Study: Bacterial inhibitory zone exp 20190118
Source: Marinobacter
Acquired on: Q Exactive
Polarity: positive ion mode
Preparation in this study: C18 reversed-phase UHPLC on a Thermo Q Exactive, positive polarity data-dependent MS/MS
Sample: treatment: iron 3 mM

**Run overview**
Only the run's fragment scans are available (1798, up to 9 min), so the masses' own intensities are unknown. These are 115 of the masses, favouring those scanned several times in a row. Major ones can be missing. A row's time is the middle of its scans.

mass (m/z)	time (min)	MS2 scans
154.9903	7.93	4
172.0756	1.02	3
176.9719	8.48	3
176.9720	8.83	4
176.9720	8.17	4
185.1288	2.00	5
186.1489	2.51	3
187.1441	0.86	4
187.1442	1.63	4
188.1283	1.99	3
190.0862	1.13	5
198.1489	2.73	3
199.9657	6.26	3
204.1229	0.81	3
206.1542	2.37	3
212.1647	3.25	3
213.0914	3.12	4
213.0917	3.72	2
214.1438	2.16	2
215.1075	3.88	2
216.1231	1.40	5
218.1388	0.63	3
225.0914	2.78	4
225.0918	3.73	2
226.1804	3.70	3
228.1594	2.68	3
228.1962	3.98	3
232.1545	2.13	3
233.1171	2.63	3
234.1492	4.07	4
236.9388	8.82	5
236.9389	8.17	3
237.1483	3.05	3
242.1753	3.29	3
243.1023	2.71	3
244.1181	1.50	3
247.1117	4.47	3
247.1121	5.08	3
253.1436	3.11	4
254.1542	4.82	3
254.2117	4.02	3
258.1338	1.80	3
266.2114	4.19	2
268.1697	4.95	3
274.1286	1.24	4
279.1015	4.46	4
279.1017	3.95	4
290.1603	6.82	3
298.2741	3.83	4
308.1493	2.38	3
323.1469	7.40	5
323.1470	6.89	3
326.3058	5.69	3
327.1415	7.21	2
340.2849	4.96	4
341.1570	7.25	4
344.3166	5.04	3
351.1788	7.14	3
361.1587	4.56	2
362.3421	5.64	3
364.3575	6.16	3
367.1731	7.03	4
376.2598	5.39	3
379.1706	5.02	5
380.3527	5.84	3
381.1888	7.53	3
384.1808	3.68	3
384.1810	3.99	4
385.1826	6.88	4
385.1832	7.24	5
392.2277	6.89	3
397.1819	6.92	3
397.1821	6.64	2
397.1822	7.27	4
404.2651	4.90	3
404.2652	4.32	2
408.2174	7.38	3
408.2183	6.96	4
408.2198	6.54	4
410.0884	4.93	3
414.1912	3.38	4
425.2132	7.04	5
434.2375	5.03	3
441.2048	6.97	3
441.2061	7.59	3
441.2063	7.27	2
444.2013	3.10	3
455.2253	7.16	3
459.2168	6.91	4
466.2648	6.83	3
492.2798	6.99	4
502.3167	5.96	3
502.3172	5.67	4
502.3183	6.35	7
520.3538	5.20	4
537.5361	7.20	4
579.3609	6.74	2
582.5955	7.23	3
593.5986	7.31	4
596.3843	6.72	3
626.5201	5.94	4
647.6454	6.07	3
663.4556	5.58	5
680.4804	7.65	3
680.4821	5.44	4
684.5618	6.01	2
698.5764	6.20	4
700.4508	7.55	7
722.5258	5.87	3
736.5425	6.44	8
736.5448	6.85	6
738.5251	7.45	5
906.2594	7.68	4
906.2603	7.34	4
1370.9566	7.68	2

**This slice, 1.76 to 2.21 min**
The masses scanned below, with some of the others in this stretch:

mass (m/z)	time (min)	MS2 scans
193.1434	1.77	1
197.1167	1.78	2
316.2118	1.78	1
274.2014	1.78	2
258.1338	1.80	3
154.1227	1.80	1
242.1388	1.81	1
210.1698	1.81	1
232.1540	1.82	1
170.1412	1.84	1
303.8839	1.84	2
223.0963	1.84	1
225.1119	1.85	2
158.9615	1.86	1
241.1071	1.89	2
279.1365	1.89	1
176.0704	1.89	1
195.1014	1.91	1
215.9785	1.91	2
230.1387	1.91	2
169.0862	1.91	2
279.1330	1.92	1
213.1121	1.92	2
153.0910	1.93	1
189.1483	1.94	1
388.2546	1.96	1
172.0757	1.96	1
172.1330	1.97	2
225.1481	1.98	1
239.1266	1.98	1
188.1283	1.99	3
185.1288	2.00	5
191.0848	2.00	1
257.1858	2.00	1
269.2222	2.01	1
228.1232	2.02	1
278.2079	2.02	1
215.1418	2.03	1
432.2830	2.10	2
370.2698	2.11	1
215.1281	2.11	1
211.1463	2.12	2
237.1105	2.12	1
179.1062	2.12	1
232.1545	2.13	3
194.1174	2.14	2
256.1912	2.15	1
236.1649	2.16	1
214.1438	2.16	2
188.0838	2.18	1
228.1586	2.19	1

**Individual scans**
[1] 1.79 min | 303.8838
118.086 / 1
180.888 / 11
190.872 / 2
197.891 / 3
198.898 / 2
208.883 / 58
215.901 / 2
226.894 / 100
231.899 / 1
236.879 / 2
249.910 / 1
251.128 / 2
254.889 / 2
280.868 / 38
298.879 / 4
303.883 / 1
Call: Reads as inorganic or metal-containing ion.

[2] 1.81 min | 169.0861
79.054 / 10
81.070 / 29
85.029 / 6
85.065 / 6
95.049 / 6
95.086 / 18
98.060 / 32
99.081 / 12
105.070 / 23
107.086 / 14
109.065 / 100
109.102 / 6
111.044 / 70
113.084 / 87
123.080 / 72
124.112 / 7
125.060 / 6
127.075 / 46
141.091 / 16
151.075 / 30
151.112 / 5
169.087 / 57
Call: Ion C9H13O3+, likely [M+H]+ of C9H12O3; structure open.
Assigned peaks:
- 79.054: C6H7+ loss of C3H6O3
- 81.070: C6H9+ loss of C3H4O3
- 85.029: C4H5O2+ loss of C5H8O
- 85.065: C5H9O+ loss of C4H4O2
- 95.049: C6H7O+ loss of C3H6O2
- 95.086: C7H11+ loss of C2H2O3
- 99.081: C6H11O+ loss of C3H2O2
- 105.070: C8H9+ loss of CH2O2 + H2O
- 107.086: C8H11+ loss of CH2O3
- 109.065: C7H9O+ loss of C2H4O2
- 111.044: C6H7O2+ loss of C3H6O
- 125.060: C7H9O2+ loss of C2H4O
- 127.075: C7H11O2+ loss of C2H2O
- 141.091: C8H13O2+ loss of CO
- 151.075: C9H11O2+ loss of H2O
- 169.087: C9H13O3+ (precursor)
Possible structures for C9H12O3 [M+H]+ (probability):
- 0.21 3-methyl-2-(3-oxobutyl)-2H-furan-5-one, CC(=O)CCC1OC(=O)C=C1C
- 0.04 3,5-dimethyl-5-(2-oxopropyl)furan-2-one, CC(=O)CC1(C)C=C(C)C(=O)O1
- 0.03 8-oxaspiro[4.5]decane-7,9-dione, O=C1CC2(CCCC2)CC(=O)O1
- 0.72 other

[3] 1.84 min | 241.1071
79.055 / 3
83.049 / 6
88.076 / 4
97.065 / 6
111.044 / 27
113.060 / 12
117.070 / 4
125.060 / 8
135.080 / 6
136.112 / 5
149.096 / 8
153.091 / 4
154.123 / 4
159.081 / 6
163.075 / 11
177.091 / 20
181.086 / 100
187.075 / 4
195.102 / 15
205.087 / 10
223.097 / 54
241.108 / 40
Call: Ion formula C12H17O5+; adduct and structure open.
Assigned peaks:
- 83.049: C5H7O+
- 97.065: C6H9O+
- 111.044: C6H7O2+
- 113.060: C6H9O2+
- 125.060: C7H9O2+
- 135.080: C9H11O+
- 149.096: C10H13O+ loss of C2H4O4
- 159.081: C11H11O+
- 163.075: C10H11O2+ loss of C2H6O3
- 177.091: C11H13O2+ loss of CH2O2 + H2O
- 181.086: C10H13O3+ loss of C2H4O2
- 195.102: C11H15O3+ loss of CH2O2
- 205.087: C12H13O3+ loss of 2 H2O
- 223.097: C12H15O4+ loss of H2O
- 241.108: C12H17O5+ (precursor)

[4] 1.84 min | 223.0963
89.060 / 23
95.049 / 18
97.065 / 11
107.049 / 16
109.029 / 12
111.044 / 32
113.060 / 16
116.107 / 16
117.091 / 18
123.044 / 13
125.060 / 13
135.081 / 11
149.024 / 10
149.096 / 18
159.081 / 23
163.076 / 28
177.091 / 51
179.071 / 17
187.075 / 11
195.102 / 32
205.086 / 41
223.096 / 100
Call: Ion C12H15O4+, likely [M+H]+ of C12H14O4; structure open.
Assigned peaks:
- 89.060: C4H9O2+
- 95.049: C6H7O+
- 97.065: C6H9O+
- 107.049: C7H7O+
- 109.029: C6H5O2+
- 111.044: C6H7O2+
- 113.060: C6H9O2+
- 123.044: C7H7O2+
- 125.060: C7H9O2+ loss of C5H6O2
- 135.081: C9H11O+ loss of C3H4O3
- 149.024: C8H5O3+ loss of C4H10O
- 149.096: C10H13O+ loss of C2H2O3
- 159.081: C11H11O+ loss of CH2O2 + H2O
- 163.076: C10H11O2+ loss of C2H4O2
- 177.091: C11H13O2+ loss of CH2O2
- 179.071: C10H11O3+ loss of C2H4O
- 187.075: C12H11O2+ loss of 2 H2O
- 195.102: C11H15O3+ loss of CO
- 205.086: C12H13O3+ loss of H2O
- 223.096: C12H15O4+ (precursor)

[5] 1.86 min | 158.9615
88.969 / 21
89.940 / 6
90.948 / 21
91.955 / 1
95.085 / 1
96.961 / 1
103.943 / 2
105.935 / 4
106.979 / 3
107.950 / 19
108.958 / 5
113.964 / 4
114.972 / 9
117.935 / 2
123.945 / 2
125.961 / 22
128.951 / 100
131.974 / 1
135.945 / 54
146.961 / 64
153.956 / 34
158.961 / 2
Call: Reads as salt cluster ion.

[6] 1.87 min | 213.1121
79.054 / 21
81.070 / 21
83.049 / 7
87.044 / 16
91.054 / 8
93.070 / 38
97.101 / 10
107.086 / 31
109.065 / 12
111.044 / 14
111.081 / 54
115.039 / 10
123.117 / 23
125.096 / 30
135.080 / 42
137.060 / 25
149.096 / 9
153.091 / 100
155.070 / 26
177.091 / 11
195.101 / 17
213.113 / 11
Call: Ion formula C11H17O4+; adduct and structure open. This scan alone may not settle the call.
Assigned peaks:
- 79.054: C6H7+
- 81.070: C6H9+
- 83.049: C5H7O+
- 87.044: C4H7O2+
- 91.054: C7H7+
- 93.070: C7H9+
- 97.101: C7H13+
- 107.086: C8H11+
- 109.065: C7H9O+
- 111.044: C6H7O2+
- 111.081: C7H11O+
- 115.039: C5H7O3+ loss of C6H10O
- 123.117: C9H15+ loss of C2H2O4
- 125.096: C8H13O+ loss of C3H4O3
- 135.080: C9H11O+ loss of C2H6O3
- 137.060: C8H9O2+ loss of C3H8O2
- 149.096: C10H13O+ loss of CH2O2 + H2O
- 153.091: C9H13O2+ loss of C2H4O2
- 155.070: C8H11O3+ loss of C3H6O
- 177.091: C11H13O2+ loss of 2 H2O
- 195.101: C11H15O3+ loss of H2O
- 213.113: C11H17O4+ (precursor)

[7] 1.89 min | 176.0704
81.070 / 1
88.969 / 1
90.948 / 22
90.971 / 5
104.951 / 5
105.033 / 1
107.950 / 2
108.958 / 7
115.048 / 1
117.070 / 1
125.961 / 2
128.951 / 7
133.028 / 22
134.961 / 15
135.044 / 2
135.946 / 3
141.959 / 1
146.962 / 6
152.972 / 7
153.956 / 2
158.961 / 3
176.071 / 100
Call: Tentative composition C10H10NO2+.

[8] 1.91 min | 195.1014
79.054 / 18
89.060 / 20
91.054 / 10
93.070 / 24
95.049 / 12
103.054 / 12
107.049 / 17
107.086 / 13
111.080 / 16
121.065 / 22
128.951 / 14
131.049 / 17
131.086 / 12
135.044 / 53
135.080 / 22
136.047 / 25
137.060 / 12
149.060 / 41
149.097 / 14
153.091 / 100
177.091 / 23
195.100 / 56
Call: Ion formula C11H15O3+; adduct and structure open.
Assigned peaks:
- 79.054: C6H7+
- 91.054: C7H7+
- 93.070: C7H9+
- 95.049: C6H7O+
- 103.054: C8H7+ loss of C3H8O3
- 107.049: C7H7O+ loss of C4H8O2
- 107.086: C8H11+ loss of C3H4O3
- 111.080: C7H11O+ loss of C4H4O2
- 121.065: C8H9O+ loss of C3H6O2
- 131.049: C9H7O+
- 131.086: C10H11+ loss of CH2O2 + H2O
- 135.044: C8H7O2+ loss of C3H8O
- 135.080: C9H11O+ loss of C2H4O2
- 137.060: C8H9O2+ loss of C3H6O
- 149.060: C9H9O2+ loss of C2H6O
- 149.097: C10H13O+ loss of CH2O2
- 153.091: C9H13O2+ loss of C2H2O
- 177.091: C11H13O2+ loss of H2O
- 195.100: C11H15O3+ (precursor)

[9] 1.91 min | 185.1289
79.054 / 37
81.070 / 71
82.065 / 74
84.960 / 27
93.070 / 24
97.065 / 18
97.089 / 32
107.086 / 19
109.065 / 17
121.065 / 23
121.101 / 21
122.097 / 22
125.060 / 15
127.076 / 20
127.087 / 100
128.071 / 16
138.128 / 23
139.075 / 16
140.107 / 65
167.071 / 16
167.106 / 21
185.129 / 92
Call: Ion formula C9H17N2O2+; adduct and structure open. This scan alone may not settle the call.
Assigned peaks:
- 79.054: C6H7+
- 81.070: C6H9+
- 82.065: C5H8N+
- 93.070: C7H9+ loss of C2H8N2O2
- 97.065: C6H9O+ loss of C3H8N2O
- 107.086: C8H11+ loss of CH6N2O2
- 109.065: C7H9O+ loss of C2H8N2O
- 121.065: C8H9O+
- 122.097: C8H12N+ loss of CH5NO2
- 125.060: C7H9O2+ loss of C2H8N2
- 127.076: C7H11O2+ loss of C2H6N2
- 127.087: C6H11N2O+ loss of C3H6O
- 128.071: C6H10NO2+ loss of C3H7N
- 139.075: C8H11O2+ loss of CH6N2
- 140.107: C8H14NO+ loss of CH3NO
- 185.129: C9H17N2O2+ (precursor)

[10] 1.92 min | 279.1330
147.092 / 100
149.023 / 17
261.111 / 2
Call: Tentative composition C14H19N2O4+.
Assigned peaks:
- 147.092: C9H11N2+
- 149.023: C8H5O3+
Possible structures for C14H18N2O4 [M+H]+ (probability):
- 0.41 alpha-ribazole, Cc1cc2ncn(C3OC(CO)C(O)C3O)c2cc1C
- 0.59 other

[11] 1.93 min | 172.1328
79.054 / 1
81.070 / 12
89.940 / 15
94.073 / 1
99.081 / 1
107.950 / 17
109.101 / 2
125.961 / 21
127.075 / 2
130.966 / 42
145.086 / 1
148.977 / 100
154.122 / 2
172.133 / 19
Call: Ion formula C9H18NO2+; adduct and structure open. Much of the strong signal is not assigned to this ion.

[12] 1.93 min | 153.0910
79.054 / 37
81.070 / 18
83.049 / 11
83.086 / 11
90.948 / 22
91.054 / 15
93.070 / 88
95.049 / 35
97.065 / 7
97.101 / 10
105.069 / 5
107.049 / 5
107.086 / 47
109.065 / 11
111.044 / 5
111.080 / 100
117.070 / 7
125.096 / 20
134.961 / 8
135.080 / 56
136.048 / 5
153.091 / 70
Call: Ion formula C9H13O2+; adduct and structure open.
Assigned peaks:
- 79.054: C6H7+ loss of C3H6O2
- 81.070: C6H9+ loss of C3H4O2
- 83.049: C5H7O+ loss of C4H6O
- 83.086: C6H11+ loss of C3H2O2
- 91.054: C7H7+ loss of C2H6O2
- 93.070: C7H9+ loss of C2H4O2
- 95.049: C6H7O+ loss of C3H6O
- 97.065: C6H9O+ loss of C3H4O
- 97.101: C7H13+ loss of C2O2
- 105.069: C8H9+ loss of CH4O2
- 107.049: C7H7O+ loss of C2H6O
- 107.086: C8H11+ loss of CH2O2
- 109.065: C7H9O+ loss of C2H4O
- 111.044: C6H7O2+ loss of C3H6
- 111.080: C7H11O+ loss of C2H2O
- 117.070: C9H9+ loss of 2 H2O
- 125.096: C8H13O+ loss of CO
- 135.080: C9H11O+ loss of H2O
- 153.091: C9H13O2+ (precursor)

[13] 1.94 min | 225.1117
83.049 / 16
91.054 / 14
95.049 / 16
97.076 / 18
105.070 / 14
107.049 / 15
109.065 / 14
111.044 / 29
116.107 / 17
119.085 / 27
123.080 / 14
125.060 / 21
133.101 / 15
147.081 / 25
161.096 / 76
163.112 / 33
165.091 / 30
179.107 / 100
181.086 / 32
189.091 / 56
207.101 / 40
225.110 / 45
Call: Ion C12H17O4+, likely [M+H]+ of C12H16O4; structure open.
Assigned peaks:
- 83.049: C5H7O+
- 91.054: C7H7+
- 95.049: C6H7O+
- 105.070: C8H9+
- 107.049: C7H7O+
- 109.065: C7H9O+
- 111.044: C6H7O2+
- 119.085: C9H11+
- 125.060: C7H9O2+
- 133.101: C10H13+ loss of C2H4O4
- 147.081: C10H11O+ loss of C2H6O3
- 161.096: C11H13O+ loss of CH2O2 + H2O
- 163.112: C11H15O+ loss of CH2O3
- 165.091: C10H13O2+ loss of C2H4O2
- 179.107: C11H15O2+ loss of CH2O2
- 181.086: C10H13O3+ loss of C2H4O
- 189.091: C12H13O2+ loss of 2 H2O
- 207.101: C12H15O3+ loss of H2O
- 225.110: C12H17O4+ (precursor)

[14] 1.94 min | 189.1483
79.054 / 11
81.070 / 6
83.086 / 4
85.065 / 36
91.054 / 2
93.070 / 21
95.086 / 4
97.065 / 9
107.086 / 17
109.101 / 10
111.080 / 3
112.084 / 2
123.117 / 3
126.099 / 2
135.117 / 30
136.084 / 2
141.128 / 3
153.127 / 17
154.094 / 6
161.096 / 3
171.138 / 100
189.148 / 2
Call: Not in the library, but it fragments like gamma-Decalactone (CCCCCCC1CCC(=O)O1) offset by +18.0106 = +H2O. 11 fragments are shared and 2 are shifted. Ion formula C10H21O3+. The scaffold is a hypothesis.
Assigned peaks:
- 79.054: C6H7+
- 81.070: C6H9+
- 83.086: C6H11+
- 85.065: C5H9O+
- 91.054: C7H7+
- 93.070: C7H9+
- 95.086: C7H11+
- 97.065: C6H9O+
- 107.086: C8H11+
- 109.101: C8H13+
- 111.080: C7H11O+
- 135.117: C10H15+ loss of 3 H2O
- 153.127: C10H17O+ loss of 2 H2O
- 171.138: C10H19O2+ loss of H2O
- 189.148: C10H21O3+ (precursor)

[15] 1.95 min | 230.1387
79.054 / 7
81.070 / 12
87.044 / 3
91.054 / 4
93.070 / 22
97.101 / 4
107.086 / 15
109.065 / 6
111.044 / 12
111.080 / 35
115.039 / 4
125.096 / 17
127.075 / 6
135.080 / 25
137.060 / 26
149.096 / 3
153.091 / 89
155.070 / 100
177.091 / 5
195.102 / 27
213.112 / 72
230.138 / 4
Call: Ion formula C11H20NO4+; adduct and structure open.
Assigned peaks:
- 79.054: C6H7+
- 81.070: C6H9+
- 91.054: C7H7+
- 93.070: C7H9+
- 97.101: C7H13+
- 107.086: C8H11+
- 109.065: C7H9O+
- 111.044: C6H7O2+
- 111.080: C7H11O+
- 125.096: C8H13O+
- 127.075: C7H11O2+
- 135.080: C9H11O+
- 137.060: C8H9O2+
- 153.091: C9H13O2+ loss of C2H7NO2
- 155.070: C8H11O3+ loss of C3H9NO
- 177.091: C11H13O2+ loss of 2 H2O + NH3
- 195.102: C11H15O3+ loss of H2O + NH3
- 213.112: C11H17O4+ loss of NH3
- 230.138: C11H20NO4+ (precursor)

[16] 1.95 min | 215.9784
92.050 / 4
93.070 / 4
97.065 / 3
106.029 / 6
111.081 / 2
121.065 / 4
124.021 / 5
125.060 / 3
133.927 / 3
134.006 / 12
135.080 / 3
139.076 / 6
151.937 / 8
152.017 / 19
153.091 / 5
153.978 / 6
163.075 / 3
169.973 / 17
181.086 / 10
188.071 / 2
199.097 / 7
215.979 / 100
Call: Likely 2-Benzothiazolesulfonic acid, O=S(=O)(O)c1nc2ccccc2s1 or a close isomer (C7H5NO3S2, [M+H]+).

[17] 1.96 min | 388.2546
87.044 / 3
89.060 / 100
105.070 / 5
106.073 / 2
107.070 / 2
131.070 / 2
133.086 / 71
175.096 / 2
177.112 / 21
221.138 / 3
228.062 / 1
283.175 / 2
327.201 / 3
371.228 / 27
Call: [M+NH4]+ of C16H34O9: Octaethylene glycol, OCCOCCOCCOCCOCCOCCOCCOCCO. Class: Organooxygen compounds.
Assigned peaks:
- 89.060: C4H9O2+ (*CCOCCO)
- 105.070: C8H9+
- 133.086: C6H13O3+ (*CCOCCOCCO)
- 177.112: C8H17O4+ (*CCOCCOCCOCCO)
- 371.228: C16H35O9+ loss of NH3
Possible structures for C16H34O9 [M+NH4]+ (probability):
- 0.91 Octaethylene glycol, OCCOCCOCCOCCOCCOCCOCCOCCO
- 0.09 other

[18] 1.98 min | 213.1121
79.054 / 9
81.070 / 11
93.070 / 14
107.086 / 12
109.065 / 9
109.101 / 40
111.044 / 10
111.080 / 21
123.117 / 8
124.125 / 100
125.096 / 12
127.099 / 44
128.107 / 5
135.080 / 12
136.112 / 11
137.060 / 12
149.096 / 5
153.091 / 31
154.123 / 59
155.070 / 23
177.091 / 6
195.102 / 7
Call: Ion formula C11H17O4+; adduct and structure open.
Assigned peaks:
- 79.054: C6H7+
- 81.070: C6H9+
- 93.070: C7H9+
- 107.086: C8H11+
- 109.065: C7H9O+
- 109.101: C8H13+
- 111.044: C6H7O2+
- 111.080: C7H11O+
- 123.117: C9H15+ loss of C2H2O4
- 125.096: C8H13O+ loss of C3H4O3
- 135.080: C9H11O+ loss of C2H6O3
- 137.060: C8H9O2+ loss of C3H8O2
- 149.096: C10H13O+ loss of CH2O2 + H2O
- 153.091: C9H13O2+ loss of C2H4O2
- 155.070: C8H11O3+ loss of C3H6O
- 177.091: C11H13O2+ loss of 2 H2O
- 195.102: C11H15O3+ loss of H2O

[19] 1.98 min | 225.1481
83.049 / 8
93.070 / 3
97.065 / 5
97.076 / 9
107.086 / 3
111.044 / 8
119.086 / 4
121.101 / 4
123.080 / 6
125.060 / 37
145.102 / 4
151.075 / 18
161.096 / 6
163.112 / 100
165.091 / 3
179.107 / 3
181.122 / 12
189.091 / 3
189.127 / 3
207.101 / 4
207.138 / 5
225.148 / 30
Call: Ion formula C13H21O3+; adduct and structure open.
Assigned peaks:
- 83.049: C5H7O+
- 97.065: C6H9O+
- 111.044: C6H7O2+
- 121.101: C9H13+
- 125.060: C7H9O2+
- 145.102: C11H13+
- 151.075: C9H11O2+ loss of C4H10O
- 161.096: C11H13O+
- 163.112: C11H15O+ loss of C2H6O2
- 181.122: C11H17O2+ loss of C2H4O
- 207.138: C13H19O2+ loss of H2O
- 225.148: C13H21O3+ (precursor)

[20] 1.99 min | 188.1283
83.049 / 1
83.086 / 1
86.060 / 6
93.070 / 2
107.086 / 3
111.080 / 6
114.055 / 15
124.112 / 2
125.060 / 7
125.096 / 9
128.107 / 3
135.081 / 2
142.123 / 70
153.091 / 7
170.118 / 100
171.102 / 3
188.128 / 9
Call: Ion C9H18NO3+, likely [M+H]+ of C9H17NO3; structure open.
Assigned peaks:
- 86.060: C4H8NO+
- 111.080: C7H11O+ loss of C2H7NO2
- 114.055: C5H8NO2+ loss of C4H10O
- 125.060: C7H9O2+
- 125.096: C8H13O+ loss of CH5NO2
- 142.123: C8H16NO+ loss of CH2O2
- 153.091: C9H13O2+ loss of H2O + NH3
- 170.118: C9H16NO2+ loss of H2O
- 188.128: C9H18NO3+ (precursor)
Possible structures for C9H17NO3 [M+H]+ (probability):
- 0.28 8-amino-7-oxononanoic acid, CC(N)C(=O)CCCCCC(=O)O
- 0.72 other

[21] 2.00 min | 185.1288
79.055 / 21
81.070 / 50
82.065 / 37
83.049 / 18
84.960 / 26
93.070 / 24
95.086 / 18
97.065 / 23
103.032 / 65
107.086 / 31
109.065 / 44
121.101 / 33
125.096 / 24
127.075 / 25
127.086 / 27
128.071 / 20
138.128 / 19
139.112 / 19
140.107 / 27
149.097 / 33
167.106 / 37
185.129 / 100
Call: Tentative composition C9H17N2O2+.
Assigned peaks:
- 79.055: C6H7+
- 81.070: C6H9+
- 82.065: C5H8N+
- 83.049: C5H7O+
- 93.070: C7H9+ loss of C2H8N2O2
- 95.086: C7H11+ loss of C2H6N2O2
- 97.065: C6H9O+ loss of C3H8N2O
- 107.086: C8H11+ loss of CH6N2O2
- 109.065: C7H9O+ loss of C2H8N2O
- 125.096: C8H13O+ loss of CH4N2O
- 127.075: C7H11O2+ loss of C2H6N2
- 127.086: C6H11N2O+ loss of C3H6O
- 128.071: C6H10NO2+ loss of C3H7N
- 140.107: C8H14NO+ loss of CH3NO
- 185.129: C9H17N2O2+ (precursor)

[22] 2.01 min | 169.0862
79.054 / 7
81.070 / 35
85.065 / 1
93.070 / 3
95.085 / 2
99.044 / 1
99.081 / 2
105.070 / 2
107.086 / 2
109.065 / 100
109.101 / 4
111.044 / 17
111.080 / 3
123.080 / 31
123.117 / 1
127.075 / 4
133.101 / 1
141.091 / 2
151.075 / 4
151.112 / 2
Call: Ion formula C9H13O3+; adduct and structure open.
Assigned peaks:
- 79.054: C6H7+ loss of C3H6O3
- 81.070: C6H9+ loss of C3H4O3
- 109.065: C7H9O+ loss of C2H4O2
- 111.044: C6H7O2+ loss of C3H6O
- 127.075: C7H11O2+ loss of C2H2O
- 151.075: C9H11O2+ loss of H2O

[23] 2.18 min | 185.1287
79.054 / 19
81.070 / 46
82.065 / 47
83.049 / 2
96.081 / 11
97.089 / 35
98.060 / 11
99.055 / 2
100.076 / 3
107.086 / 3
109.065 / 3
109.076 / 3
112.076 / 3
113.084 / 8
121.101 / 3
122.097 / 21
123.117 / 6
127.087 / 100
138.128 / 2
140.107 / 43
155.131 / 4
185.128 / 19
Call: Ion C9H17N2O2+, likely [M+H]+ of C9H16N2O2; structure open.
Assigned peaks:
- 79.054: C6H7+
- 81.070: C6H9+
- 82.065: C5H8N+
- 96.081: C6H10N+ loss of C3H7NO2
- 98.060: C5H8NO+ loss of C4H9NO
- 122.097: C8H12N+ loss of CH5NO2
- 127.087: C6H11N2O+ loss of C3H6O
- 140.107: C8H14NO+ loss of CH3NO
- 185.128: C9H17N2O2+ (precursor)

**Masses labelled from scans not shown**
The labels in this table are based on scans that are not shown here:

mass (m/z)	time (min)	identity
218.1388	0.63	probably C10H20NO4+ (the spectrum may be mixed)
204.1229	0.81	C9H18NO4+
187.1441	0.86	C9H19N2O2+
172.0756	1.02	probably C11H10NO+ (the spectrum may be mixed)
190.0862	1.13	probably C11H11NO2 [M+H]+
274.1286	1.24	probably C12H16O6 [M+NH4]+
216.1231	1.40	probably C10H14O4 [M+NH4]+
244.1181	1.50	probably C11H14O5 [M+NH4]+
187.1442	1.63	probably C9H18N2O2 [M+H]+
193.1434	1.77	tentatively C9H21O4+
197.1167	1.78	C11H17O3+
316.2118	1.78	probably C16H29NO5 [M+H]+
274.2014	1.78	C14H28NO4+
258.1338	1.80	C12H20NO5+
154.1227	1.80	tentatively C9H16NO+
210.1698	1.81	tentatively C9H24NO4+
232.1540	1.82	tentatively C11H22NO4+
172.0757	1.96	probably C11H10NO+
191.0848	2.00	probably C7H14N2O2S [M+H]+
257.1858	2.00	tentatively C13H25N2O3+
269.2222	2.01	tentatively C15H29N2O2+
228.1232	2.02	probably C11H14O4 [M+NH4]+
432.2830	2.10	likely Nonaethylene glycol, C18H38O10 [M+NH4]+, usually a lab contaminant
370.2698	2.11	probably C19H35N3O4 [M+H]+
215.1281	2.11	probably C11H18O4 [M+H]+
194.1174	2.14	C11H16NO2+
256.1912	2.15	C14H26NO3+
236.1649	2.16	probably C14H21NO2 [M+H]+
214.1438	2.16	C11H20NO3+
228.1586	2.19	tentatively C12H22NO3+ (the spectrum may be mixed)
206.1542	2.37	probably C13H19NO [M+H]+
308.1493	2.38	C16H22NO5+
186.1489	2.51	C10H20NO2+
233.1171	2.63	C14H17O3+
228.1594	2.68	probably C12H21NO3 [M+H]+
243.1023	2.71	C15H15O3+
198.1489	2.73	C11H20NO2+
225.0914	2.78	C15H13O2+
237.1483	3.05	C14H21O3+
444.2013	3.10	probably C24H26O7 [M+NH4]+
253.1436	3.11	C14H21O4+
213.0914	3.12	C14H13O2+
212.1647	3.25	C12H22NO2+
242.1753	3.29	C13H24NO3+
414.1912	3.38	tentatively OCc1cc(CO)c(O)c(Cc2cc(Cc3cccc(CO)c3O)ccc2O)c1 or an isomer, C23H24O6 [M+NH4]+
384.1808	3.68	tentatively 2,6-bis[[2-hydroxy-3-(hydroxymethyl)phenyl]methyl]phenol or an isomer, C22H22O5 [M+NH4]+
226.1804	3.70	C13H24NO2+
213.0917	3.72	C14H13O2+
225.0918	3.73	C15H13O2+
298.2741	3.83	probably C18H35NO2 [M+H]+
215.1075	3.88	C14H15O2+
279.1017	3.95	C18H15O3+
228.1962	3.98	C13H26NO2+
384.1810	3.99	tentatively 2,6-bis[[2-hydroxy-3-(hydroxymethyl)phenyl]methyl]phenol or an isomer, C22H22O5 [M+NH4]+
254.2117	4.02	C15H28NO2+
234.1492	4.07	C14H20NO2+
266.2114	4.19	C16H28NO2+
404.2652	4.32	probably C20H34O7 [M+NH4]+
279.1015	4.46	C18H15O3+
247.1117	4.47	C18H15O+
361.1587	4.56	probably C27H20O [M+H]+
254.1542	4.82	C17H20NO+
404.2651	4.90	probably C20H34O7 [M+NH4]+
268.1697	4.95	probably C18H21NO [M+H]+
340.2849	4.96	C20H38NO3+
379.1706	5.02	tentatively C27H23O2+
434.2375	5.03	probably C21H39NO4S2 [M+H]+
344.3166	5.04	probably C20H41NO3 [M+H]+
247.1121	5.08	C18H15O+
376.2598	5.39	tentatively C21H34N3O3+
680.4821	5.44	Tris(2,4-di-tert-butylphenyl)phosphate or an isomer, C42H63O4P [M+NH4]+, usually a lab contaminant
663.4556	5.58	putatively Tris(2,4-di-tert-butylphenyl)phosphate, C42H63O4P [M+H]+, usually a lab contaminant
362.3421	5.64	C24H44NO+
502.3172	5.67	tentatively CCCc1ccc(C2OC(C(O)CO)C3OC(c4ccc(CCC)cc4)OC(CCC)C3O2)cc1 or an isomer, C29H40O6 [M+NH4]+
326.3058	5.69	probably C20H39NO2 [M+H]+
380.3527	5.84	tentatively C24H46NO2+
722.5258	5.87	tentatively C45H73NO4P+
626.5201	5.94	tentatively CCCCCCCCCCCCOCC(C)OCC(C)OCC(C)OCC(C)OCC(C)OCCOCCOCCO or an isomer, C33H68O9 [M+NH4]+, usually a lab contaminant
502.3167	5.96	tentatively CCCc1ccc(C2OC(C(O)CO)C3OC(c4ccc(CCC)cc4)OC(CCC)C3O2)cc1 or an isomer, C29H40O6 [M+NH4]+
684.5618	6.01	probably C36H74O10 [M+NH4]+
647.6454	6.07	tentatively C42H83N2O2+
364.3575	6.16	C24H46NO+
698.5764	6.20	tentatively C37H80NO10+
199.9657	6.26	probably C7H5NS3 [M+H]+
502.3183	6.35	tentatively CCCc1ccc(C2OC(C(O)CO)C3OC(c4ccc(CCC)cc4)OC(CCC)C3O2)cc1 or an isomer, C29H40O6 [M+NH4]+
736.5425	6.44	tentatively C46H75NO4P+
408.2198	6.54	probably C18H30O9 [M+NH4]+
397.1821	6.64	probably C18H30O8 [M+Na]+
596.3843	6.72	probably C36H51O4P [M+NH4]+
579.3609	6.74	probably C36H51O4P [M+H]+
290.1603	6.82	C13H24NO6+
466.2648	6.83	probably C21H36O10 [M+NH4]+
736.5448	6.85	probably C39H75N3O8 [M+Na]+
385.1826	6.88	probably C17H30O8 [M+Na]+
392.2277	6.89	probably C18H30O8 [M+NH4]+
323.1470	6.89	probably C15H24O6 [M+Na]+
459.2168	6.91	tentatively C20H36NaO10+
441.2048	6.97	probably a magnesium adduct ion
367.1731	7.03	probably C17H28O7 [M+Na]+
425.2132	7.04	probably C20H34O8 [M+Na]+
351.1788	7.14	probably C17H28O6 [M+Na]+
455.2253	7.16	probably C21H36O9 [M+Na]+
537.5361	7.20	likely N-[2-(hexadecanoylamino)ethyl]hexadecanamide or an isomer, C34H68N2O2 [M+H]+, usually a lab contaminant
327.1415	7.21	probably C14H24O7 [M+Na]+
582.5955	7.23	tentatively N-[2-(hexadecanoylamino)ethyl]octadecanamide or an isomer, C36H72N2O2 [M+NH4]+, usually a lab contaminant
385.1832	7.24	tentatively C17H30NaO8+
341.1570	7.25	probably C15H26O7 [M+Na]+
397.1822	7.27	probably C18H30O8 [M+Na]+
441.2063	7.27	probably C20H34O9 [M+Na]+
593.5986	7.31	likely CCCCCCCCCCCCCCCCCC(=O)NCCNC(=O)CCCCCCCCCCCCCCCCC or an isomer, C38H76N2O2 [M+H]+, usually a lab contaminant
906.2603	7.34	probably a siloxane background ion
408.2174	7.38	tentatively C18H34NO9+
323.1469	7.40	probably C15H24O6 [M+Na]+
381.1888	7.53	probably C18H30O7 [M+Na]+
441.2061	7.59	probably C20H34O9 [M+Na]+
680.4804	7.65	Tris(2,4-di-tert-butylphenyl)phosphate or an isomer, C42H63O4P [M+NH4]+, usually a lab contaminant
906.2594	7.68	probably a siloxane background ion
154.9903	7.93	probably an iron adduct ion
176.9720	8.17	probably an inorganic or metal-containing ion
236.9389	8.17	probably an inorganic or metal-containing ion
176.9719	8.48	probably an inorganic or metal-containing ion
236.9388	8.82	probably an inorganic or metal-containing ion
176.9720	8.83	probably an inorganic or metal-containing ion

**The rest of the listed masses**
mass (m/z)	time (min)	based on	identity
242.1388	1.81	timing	probably [M+NH4]+ of the molecule that gives 225.1119 (C12H16O4)
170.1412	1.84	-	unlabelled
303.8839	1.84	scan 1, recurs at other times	probably an inorganic or metal-containing ion (perhaps background, or a peak's tail)
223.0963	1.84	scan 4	probably C12H14O4 [M+H]+
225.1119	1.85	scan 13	probably C12H16O4 [M+H]+
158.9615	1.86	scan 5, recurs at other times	probably a salt cluster ion (perhaps background, or a peak's tail)
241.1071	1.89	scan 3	C12H17O5+
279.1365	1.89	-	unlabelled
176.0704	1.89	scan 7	tentatively C10H10NO2+
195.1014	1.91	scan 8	C11H15O3+
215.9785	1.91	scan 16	likely 2-Benzothiazolesulfonic acid or an isomer, C7H5NO3S2 [M+H]+, usually a lab contaminant
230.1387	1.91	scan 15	C11H20NO4+
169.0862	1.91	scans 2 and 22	probably C9H12O3 [M+H]+
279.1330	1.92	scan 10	tentatively C14H19N2O4+
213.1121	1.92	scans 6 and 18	probably C11H17O4+
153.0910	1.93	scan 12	C9H13O2+
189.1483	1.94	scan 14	C10H21O3+
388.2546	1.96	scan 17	Octaethylene glycol, C16H34O9 [M+NH4]+, usually a lab contaminant
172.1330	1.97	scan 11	probably C9H18NO2+ (the spectrum may be mixed)
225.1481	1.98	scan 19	C13H21O3+
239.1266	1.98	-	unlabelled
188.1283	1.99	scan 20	probably C9H17NO3 [M+H]+
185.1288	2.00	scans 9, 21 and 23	probably C9H16N2O2 [M+H]+
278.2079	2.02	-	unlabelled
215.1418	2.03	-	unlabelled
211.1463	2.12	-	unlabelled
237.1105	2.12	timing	probably [M+Na]+ of the molecule that gives 215.1281 (C11H18O4)
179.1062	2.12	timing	probably [M+H-2H2O]+ of the molecule that gives 215.1281 (C11H18O4)
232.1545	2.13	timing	probably [M+NH4]+ of the molecule that gives 215.1281 (C11H18O4)
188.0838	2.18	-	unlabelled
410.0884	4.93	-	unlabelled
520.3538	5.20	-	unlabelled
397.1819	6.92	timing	probably [M+Na]+ of the molecule that gives 392.2277 (C18H30O8)
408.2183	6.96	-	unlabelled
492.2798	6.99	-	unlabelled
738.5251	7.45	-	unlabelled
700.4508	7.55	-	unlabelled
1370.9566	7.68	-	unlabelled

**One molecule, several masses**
- At 1.85 min, 2 masses probably come from one molecule, C12H16O4: 225.1119 [M+H]+ and 242.1388 [M+NH4]+.
- At 2.11 min, 4 masses probably come from one molecule, C11H18O4: 215.1281 [M+H]+, 237.1105 [M+Na]+, 232.1545 [M+NH4]+ and 179.1062 [M+H-2H2O]+.
- At 6.89 min, 2 masses probably come from one molecule, C18H30O8: 392.2277 [M+NH4]+ and 397.1819 [M+Na]+.